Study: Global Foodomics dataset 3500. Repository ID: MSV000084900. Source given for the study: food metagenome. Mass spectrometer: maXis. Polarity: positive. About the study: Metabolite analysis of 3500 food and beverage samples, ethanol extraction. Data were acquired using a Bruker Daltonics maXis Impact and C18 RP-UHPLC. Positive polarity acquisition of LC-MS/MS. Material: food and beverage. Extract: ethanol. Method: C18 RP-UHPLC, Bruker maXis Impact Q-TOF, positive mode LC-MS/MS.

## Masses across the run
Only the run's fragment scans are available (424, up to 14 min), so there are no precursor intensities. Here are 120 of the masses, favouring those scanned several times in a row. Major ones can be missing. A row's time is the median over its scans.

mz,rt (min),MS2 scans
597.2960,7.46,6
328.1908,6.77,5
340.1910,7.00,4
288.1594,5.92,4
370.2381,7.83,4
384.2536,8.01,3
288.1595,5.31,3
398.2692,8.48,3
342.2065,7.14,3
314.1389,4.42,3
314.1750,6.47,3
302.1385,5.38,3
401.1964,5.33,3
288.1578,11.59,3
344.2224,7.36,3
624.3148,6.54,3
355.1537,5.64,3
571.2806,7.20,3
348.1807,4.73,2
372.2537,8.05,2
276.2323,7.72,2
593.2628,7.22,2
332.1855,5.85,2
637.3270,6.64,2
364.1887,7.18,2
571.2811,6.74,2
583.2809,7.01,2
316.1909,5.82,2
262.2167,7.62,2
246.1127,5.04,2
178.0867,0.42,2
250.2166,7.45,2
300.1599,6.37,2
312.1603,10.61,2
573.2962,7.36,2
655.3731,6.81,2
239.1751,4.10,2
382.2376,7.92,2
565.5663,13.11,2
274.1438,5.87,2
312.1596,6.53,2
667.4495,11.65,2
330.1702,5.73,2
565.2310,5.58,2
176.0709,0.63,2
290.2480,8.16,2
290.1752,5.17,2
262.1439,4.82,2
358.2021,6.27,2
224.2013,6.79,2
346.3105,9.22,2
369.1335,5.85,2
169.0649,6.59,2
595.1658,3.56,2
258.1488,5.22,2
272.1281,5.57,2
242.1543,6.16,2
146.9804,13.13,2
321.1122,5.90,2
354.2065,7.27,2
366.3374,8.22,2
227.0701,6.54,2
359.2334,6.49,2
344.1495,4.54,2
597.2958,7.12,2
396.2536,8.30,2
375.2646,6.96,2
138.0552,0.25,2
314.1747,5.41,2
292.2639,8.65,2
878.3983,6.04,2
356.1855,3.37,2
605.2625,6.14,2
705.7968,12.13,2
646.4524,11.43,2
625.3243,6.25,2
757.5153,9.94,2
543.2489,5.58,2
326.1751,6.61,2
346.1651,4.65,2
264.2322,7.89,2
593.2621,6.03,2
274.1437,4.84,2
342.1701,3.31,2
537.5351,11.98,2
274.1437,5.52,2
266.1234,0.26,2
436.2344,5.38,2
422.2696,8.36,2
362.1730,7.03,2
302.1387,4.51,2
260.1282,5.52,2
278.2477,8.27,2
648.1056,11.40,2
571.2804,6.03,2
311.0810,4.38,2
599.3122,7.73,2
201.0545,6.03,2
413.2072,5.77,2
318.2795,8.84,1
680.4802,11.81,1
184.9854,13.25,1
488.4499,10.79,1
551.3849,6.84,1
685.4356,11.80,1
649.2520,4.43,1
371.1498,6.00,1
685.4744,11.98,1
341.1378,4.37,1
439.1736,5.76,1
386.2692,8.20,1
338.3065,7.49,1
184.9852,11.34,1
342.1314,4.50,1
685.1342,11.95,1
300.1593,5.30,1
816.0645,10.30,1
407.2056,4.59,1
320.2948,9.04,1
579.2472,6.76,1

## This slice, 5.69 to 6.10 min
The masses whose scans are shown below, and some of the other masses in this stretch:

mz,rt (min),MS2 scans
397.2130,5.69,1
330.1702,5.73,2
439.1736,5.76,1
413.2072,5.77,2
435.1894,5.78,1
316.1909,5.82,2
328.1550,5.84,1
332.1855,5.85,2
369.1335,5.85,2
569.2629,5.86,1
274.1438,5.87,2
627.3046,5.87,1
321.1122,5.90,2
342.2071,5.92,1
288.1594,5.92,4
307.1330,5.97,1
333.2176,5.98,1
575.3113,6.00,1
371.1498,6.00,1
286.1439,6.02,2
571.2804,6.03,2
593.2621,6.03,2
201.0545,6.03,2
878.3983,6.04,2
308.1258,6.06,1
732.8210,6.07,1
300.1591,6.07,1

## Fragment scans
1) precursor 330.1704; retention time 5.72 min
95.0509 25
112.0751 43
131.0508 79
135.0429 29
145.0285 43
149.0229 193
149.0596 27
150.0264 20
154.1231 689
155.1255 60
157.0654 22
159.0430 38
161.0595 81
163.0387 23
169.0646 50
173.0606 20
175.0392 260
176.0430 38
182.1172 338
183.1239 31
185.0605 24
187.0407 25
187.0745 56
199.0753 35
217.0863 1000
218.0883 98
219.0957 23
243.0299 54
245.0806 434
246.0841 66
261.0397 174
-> C19H24NO4+; most likely C19H23NO4 as [M+H]+. No structure assigned.
Fragment ions:
- 112.0751 = C6H10NO+
- 145.0285 = C9H5O2+ (loss of C10H19NO2)
- 149.0229 = C8H5O3+ (loss of C11H19NO)
- 154.1231 = C9H16NO+ (loss of C10H8O3)
- 161.0595 = C10H9O2+ (loss of C9H15NO2)
- 169.0646 = C12H9O+ (loss of C7H15NO3)
- 175.0392 = C10H7O3+ (loss of C9H17NO)
- 182.1172 = C10H16NO2+ (loss of C9H8O2)
- 217.0863 = C13H13O3+ (loss of C6H11NO)
- 245.0806 = C14H13O4+ (loss of C5H11N)

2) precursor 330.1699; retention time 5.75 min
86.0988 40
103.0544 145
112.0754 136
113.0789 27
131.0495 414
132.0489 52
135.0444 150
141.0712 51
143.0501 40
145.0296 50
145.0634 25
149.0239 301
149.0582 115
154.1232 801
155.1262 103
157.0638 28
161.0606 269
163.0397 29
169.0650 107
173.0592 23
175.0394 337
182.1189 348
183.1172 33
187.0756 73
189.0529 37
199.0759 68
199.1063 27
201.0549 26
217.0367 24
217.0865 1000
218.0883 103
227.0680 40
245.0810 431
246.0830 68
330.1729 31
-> C19H24NO4+; most likely C19H23NO4 as [M+H]+. No structure assigned.
Fragment ions:
- 103.0544 = C8H7+
- 112.0754 = C6H10NO+
- 131.0495 = C9H7O+ (loss of C10H17NO3)
- 141.0712 = C11H9+ (loss of C8H15NO4)
- 145.0296 = C9H5O2+ (loss of C10H19NO2)
- 149.0239 = C8H5O3+ (loss of C11H19NO)
- 154.1232 = C9H16NO+ (loss of C10H8O3)
- 161.0606 = C10H9O2+ (loss of C9H15NO2)
- 169.0650 = C12H9O+ (loss of C7H15NO3)
- 175.0394 = C10H7O3+ (loss of C9H17NO)
- 182.1189 = C10H16NO2+ (loss of C9H8O2)
- 187.0756 = C12H11O2+ (loss of C7H13NO2)
- 199.0759 = C13H11O2+ (loss of C6H13NO2)
- 217.0865 = C13H13O3+ (loss of C6H11NO)
- 245.0810 = C14H13O4+ (loss of C5H11N)
- 330.1729 = C19H24NO4+ precursor

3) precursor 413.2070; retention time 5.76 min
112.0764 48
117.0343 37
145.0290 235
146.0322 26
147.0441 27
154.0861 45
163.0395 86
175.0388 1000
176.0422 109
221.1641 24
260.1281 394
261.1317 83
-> C23H29N2O5+; most likely C23H28N2O5 as [M+H]+. No structure assigned. Likely class: Benzodioxoles.
Fragment ions:
- 112.0764 = C6H10NO+
- 145.0290 = C9H5O2+
- 154.0861 = C8H12NO2+
- 163.0395 = C9H7O3+
- 175.0388 = C10H7O3+
- 260.1281 = C15H18NO3+ (loss of C8H11NO2)

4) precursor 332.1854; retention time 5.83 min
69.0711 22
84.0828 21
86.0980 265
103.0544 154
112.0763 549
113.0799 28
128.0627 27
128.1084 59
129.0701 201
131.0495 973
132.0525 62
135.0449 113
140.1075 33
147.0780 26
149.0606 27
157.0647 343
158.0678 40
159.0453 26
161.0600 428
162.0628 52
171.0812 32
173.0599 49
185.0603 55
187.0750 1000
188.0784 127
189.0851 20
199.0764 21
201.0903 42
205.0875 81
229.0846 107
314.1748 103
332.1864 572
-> The ion is C19H26NO4+.
Fragment ions:
- 103.0544 = C8H7+
- 112.0763 = C6H10NO+
- 129.0701 = C10H9+
- 131.0495 = C9H7O+
- 157.0647 = C11H9O+ (loss of C8H17NO3)
- 161.0600 = C10H9O2+ (loss of C9H17NO2)
- 173.0599 = C11H9O2+ (loss of C8H17NO2)
- 185.0603 = C12H9O2+ (loss of C7H17NO2)
- 187.0750 = C12H11O2+ (loss of C7H15NO2)
- 314.1748 = C19H24NO3+ (loss of H2O)
- 332.1864 = C19H26NO4+ precursor

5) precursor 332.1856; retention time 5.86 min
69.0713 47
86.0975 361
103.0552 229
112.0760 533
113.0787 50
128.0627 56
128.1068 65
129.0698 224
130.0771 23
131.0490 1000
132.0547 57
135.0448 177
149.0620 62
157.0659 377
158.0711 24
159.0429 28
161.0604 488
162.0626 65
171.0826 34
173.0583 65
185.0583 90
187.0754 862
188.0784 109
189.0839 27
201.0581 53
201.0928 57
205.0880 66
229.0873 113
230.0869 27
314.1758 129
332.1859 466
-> The ion is C19H26NO4+. Likely class: Benzodioxoles.
Fragment ions:
- 86.0975 = C5H12N+
- 103.0552 = C8H7+
- 112.0760 = C6H10NO+
- 128.1068 = C7H14NO+
- 129.0698 = C10H9+
- 131.0490 = C9H7O+
- 157.0659 = C11H9O+ (loss of C8H17NO3)
- 161.0604 = C10H9O2+ (loss of C9H17NO2)
- 187.0754 = C12H11O2+ (loss of C7H15NO2)
- 229.0873 = C14H13O3+ (loss of C5H13NO)
- 314.1758 = C19H24NO3+ (loss of H2O)
- 332.1859 = C19H26NO4+ precursor

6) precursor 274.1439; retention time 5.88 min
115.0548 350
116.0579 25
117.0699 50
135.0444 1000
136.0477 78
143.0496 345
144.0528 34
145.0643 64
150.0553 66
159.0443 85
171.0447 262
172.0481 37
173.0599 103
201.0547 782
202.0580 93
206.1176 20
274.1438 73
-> [M+H]+, C16H19NO3, O1COc2cc(C=CC=CC(=O)NCC(C)C)ccc21, Piperlonguminine [level 2]. (Organoheterocyclic compounds > Benzodioxoles).
Fragment ions:
- 115.0548 = C9H7+ (loss of C7H13NO3)
- 117.0699 = C9H9+ (loss of C7H11NO3)
- 143.0496 = C10H7O+ (loss of C6H13NO2)
- 145.0643 = C10H9O+ (loss of C6H11NO2)
- 150.0553 = C8H8NO2+ (loss of C8H12O)
- 159.0443 = C10H7O2+ (loss of C6H13NO)
- 171.0447 = C11H7O2+ (loss of C5H13NO)
- 173.0599 = C11H9O2+ (loss of C5H11NO)
- 201.0547 = C12H9O3+ (loss of C4H11N)
- 206.1176 = C12H16NO2+ (loss of C4H4O)
- 274.1438 = C16H20NO3+ precursor

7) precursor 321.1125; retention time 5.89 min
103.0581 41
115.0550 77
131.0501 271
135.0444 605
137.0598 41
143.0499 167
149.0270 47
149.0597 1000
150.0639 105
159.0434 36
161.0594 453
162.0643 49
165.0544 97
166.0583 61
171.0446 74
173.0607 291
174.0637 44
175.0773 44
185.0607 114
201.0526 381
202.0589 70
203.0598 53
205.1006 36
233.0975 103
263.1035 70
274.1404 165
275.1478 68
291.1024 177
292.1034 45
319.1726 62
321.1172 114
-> The ion is C20H17O4+.
Fragment ions:
- 115.0550 = C9H7+
- 131.0501 = C9H7O+ (loss of C11H10O3)
- 137.0598 = C8H9O2+ (loss of C12H8O2)
- 143.0499 = C10H7O+ (loss of C10H10O3)
- 149.0597 = C9H9O2+ (loss of C11H8O2)
- 161.0594 = C10H9O2+ (loss of C10H8O2)
- 165.0544 = C9H9O3+ (loss of C11H8O)
- 171.0446 = C11H7O2+ (loss of C9H10O2)
- 173.0607 = C11H9O2+ (loss of C9H8O2)
- 185.0607 = C12H9O2+ (loss of C8H8O2)
- 233.0975 = C17H13O+ (loss of C3H4O3)
- 291.1024 = C19H15O3+ (loss of CH2O)

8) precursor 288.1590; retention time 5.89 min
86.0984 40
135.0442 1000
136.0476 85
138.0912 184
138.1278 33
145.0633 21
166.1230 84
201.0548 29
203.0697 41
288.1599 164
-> [M+H]+, C17H21NO3, O=C(C=CCCc1ccc2c(c1)OCO2)N1CCCCC1, Piperanine [level 2].
Fragment ions:
- 138.0912 = C8H12NO+ (loss of C9H10O2)
- 166.1230 = C10H16NO+ (loss of C7H6O2)
- 288.1599 = C17H22NO3+ precursor

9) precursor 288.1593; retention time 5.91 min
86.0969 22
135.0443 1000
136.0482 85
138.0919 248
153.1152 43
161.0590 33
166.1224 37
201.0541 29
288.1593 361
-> Putatively Piperanine (C17H21NO3, [M+H]+): O=C(C=CCCc1ccc2c(c1)OCO2)N1CCCCC1.
Fragment ions:
- 138.0919 = C8H12NO+ (loss of C9H10O2)
- 166.1224 = C10H16NO+ (loss of C7H6O2)
- 288.1593 = C17H22NO3+ precursor

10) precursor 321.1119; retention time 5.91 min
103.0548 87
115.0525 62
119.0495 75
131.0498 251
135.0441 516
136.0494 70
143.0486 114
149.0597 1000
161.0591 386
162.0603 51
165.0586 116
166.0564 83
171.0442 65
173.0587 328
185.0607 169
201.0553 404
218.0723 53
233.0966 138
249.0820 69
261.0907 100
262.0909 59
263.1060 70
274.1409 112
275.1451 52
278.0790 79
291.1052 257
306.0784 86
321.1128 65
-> The ion is C20H17O4+.
Fragment ions:
- 103.0548 = C8H7+
- 119.0495 = C8H7O+
- 131.0498 = C9H7O+ (loss of C11H10O3)
- 143.0486 = C10H7O+ (loss of C10H10O3)
- 149.0597 = C9H9O2+ (loss of C11H8O2)
- 161.0591 = C10H9O2+ (loss of C10H8O2)
- 171.0442 = C11H7O2+ (loss of C9H10O2)
- 185.0607 = C12H9O2+ (loss of C8H8O2)
- 201.0553 = C12H9O3+ (loss of C8H8O)
- 233.0966 = C17H13O+ (loss of C3H4O3)
- 261.0907 = C18H13O2+ (loss of C2H4O2)
- 321.1128 = C20H17O4+ precursor

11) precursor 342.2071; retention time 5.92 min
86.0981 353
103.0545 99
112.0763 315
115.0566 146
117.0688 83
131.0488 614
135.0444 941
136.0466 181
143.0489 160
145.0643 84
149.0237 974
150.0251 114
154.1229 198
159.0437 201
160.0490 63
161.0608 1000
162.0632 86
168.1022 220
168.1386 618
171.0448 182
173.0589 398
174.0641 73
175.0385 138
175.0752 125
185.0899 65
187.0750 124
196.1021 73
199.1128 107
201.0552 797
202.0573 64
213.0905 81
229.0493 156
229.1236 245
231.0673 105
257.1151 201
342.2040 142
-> Best ion formula, uncertain: C21H28NO3+. Likely class: Benzodioxoles.
Fragment ions:
- 103.0545 = C8H7+
- 112.0763 = C6H10NO+
- 131.0488 = C9H7O+
- 143.0489 = C10H7O+ (loss of C11H21NO2)
- 145.0643 = C10H9O+ (loss of C11H19NO2)
- 149.0237 = C8H5O3+ (loss of C13H23N)
- 154.1229 = C9H16NO+ (loss of C12H12O2)
- 159.0437 = C10H7O2+ (loss of C11H21NO)
- 161.0608 = C10H9O2+ (loss of C11H19NO)
- 168.1022 = C9H14NO2+ (loss of C12H14O)
- 168.1386 = C10H18NO+ (loss of C11H10O2)
- 171.0448 = C11H7O2+ (loss of C10H21NO)
- 175.0385 = C10H7O3+ (loss of C11H21N)
- 175.0752 = C11H11O2+ (loss of C10H17NO)
- 187.0750 = C12H11O2+ (loss of C9H17NO)
- 199.1128 = C14H15O+ (loss of C7H13NO2)
- 201.0552 = C12H9O3+ (loss of C9H19N)
- 229.1236 = C15H17O2+ (loss of C6H11NO)
- 342.2040 = C21H28NO3+ precursor

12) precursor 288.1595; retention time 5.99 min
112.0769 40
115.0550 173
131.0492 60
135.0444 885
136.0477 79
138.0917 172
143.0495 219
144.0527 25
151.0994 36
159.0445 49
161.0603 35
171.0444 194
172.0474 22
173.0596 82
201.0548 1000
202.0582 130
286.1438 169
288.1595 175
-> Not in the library, but it fragments like Piperyline (O=C(C=CC=Cc1ccc2c(c1)OCO2)N1CCCC1) offset by +16.0313 = +CH4. That gives C17H21NO3 ([M+H]+). The formula is firmer than the structure.
Fragment ions:
- 115.0550 = C9H7+ (loss of C8H15NO3)
- 131.0492 = C9H7O+ (loss of C8H15NO2)
- 143.0495 = C10H7O+ (loss of C7H15NO2)
- 159.0445 = C10H7O2+ (loss of C7H15NO)
- 171.0444 = C11H7O2+ (loss of C6H15NO)
- 173.0596 = C11H9O2+ (loss of C6H13NO)
- 201.0548 = C12H9O3+ (loss of C5H13N)
- 288.1595 = C17H22NO3+ precursor

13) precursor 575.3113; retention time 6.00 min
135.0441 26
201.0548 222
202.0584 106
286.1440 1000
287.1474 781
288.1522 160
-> The ion is C34H43N2O6+. Likely class: Benzodioxoles.
Fragment ions:
- 201.0548 = C12H9O3+
- 286.1440 = C17H20NO3+

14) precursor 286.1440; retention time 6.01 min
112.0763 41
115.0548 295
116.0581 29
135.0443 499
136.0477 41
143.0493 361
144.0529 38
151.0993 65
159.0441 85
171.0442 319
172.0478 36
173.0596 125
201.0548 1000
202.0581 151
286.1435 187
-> [M+H]+, C17H19NO3, O=C(C=CC=Cc1ccc2c(c1)OCO2)N1CCCCC1, Piperine [level 2] No standard was run, so an isomer is possible. (Alkaloids and derivatives).
Fragment ions:
- 112.0763 = C6H10NO+ (loss of C11H10O2)
- 115.0548 = C9H7+ (loss of C8H13NO3)
- 143.0493 = C10H7O+ (loss of C7H13NO2)
- 159.0441 = C10H7O2+ (loss of C7H13NO)
- 171.0442 = C11H7O2+ (loss of C6H13NO)
- 173.0596 = C11H9O2+ (loss of C6H11NO)
- 201.0548 = C12H9O3+ (loss of C5H11N)
- 286.1435 = C17H20NO3+ precursor

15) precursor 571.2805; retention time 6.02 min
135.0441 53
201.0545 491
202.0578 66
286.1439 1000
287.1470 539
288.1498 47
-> The ion is C34H39N2O6+. Likely class: Benzodioxoles.
Fragment ions:
- 201.0545 = C12H9O3+
- 286.1439 = C17H20NO3+

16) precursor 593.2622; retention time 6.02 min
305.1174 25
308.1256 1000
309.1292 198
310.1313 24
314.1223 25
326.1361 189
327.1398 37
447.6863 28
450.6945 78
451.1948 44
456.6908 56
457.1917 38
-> The ion is C34H38N2NaO6+.
Fragment ions:
- 308.1256 = C17H19NNaO3+
- 326.1361 = C17H21NNaO4+

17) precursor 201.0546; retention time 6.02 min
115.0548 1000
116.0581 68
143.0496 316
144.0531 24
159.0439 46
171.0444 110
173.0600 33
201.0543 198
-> The ion is C12H9O3+. Likely class: Benzodioxoles.
Fragment ions:
- 115.0548 = C9H7+ (loss of C3H2O3)
- 143.0496 = C10H7O+ (loss of C2H2O2)
- 159.0439 = C10H7O2+ (loss of C2H2O)
- 171.0444 = C11H7O2+ (loss of CH2O)
- 201.0543 = C12H9O3+ precursor

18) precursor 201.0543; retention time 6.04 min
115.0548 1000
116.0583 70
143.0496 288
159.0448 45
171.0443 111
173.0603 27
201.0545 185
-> The ion is C12H9O3+. Likely class: Benzodioxoles.
Fragment ions:
- 115.0548 = C9H7+ (loss of C3H2O3)
- 143.0496 = C10H7O+ (loss of C2H2O2)
- 159.0448 = C10H7O2+ (loss of C2H2O)
- 171.0443 = C11H7O2+ (loss of CH2O)
- 201.0545 = C12H9O3+ precursor

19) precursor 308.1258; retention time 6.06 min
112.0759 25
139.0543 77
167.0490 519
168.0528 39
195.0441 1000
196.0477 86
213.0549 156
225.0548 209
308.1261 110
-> Likely Piperine, O=C(C=CC=Cc1ccc2c(c1)OCO2)N1CCCCC1 (C17H19NO3, [M+Na]+). Likely class: Benzodioxoles. This ion alone may not settle the call.
Fragment ions:
- 139.0543 = C11H7+ (loss of C6H12NNaO3)
- 167.0490 = C12H7O+ (loss of C5H12NNaO2)
- 195.0441 = C13H7O2+
- 213.0549 = C13H9O3+ (loss of C4H10NNa)
- 225.0548 = C14H9O3+
- 308.1261 = C17H19NNaO3+ precursor

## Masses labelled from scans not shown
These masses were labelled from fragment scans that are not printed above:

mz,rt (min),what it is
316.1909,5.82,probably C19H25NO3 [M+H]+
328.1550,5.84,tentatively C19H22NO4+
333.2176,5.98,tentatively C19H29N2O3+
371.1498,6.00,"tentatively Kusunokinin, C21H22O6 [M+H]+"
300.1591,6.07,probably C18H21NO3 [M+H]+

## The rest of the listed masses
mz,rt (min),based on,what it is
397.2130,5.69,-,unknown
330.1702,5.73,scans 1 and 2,probably C19H23NO4 [M+H]+
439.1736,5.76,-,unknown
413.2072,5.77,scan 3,probably C23H28N2O5 [M+H]+
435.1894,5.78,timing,probably [M+Na]+ of the molecule that gives 413.2072 (C23H28N2O5)
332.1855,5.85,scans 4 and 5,C19H26NO4+
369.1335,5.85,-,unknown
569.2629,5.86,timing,probably [2M+Na]+ of the molecule that gives 274.1438 (putatively Piperlonguminine)
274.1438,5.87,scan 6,"putatively Piperlonguminine, C16H19NO3 [M+H]+"
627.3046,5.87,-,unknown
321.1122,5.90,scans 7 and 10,C20H17O4+
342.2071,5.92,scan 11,tentatively C21H28NO3+
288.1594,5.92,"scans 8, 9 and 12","putatively Piperanine, C17H21NO3 [M+H]+"
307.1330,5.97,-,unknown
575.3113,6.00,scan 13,C34H43N2O6+
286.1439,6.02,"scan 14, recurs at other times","putatively Piperine, C17H19NO3 [M+H]+ (perhaps background, or a peak's tail)"
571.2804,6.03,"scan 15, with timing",probably [2M+H]+ of the molecule that gives 308.1258 (likely Piperine)
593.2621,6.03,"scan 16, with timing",probably [2M+Na]+ of the molecule that gives 308.1258 (likely Piperine)
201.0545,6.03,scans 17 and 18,C12H9O3+
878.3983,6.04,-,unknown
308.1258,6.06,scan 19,"likely Piperine, C17H19NO3 [M+Na]+"
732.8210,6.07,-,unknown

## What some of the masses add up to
- At 5.77 min, 2 masses probably come from one molecule, C23H28N2O5: 413.2072 [M+H]+ and 435.1894 [M+Na]+.
- At 5.87 min, 2 masses probably come from one molecule, putatively Piperlonguminine (C16H19NO3): 274.1438 [M+H]+ and 569.2629 [2M+Na]+.
- At 6.06 min, 3 masses probably come from one molecule, likely Piperine (C17H19NO3): 308.1258 [M+Na]+, 571.2804 [2M+H]+ and 593.2621 [2M+Na]+.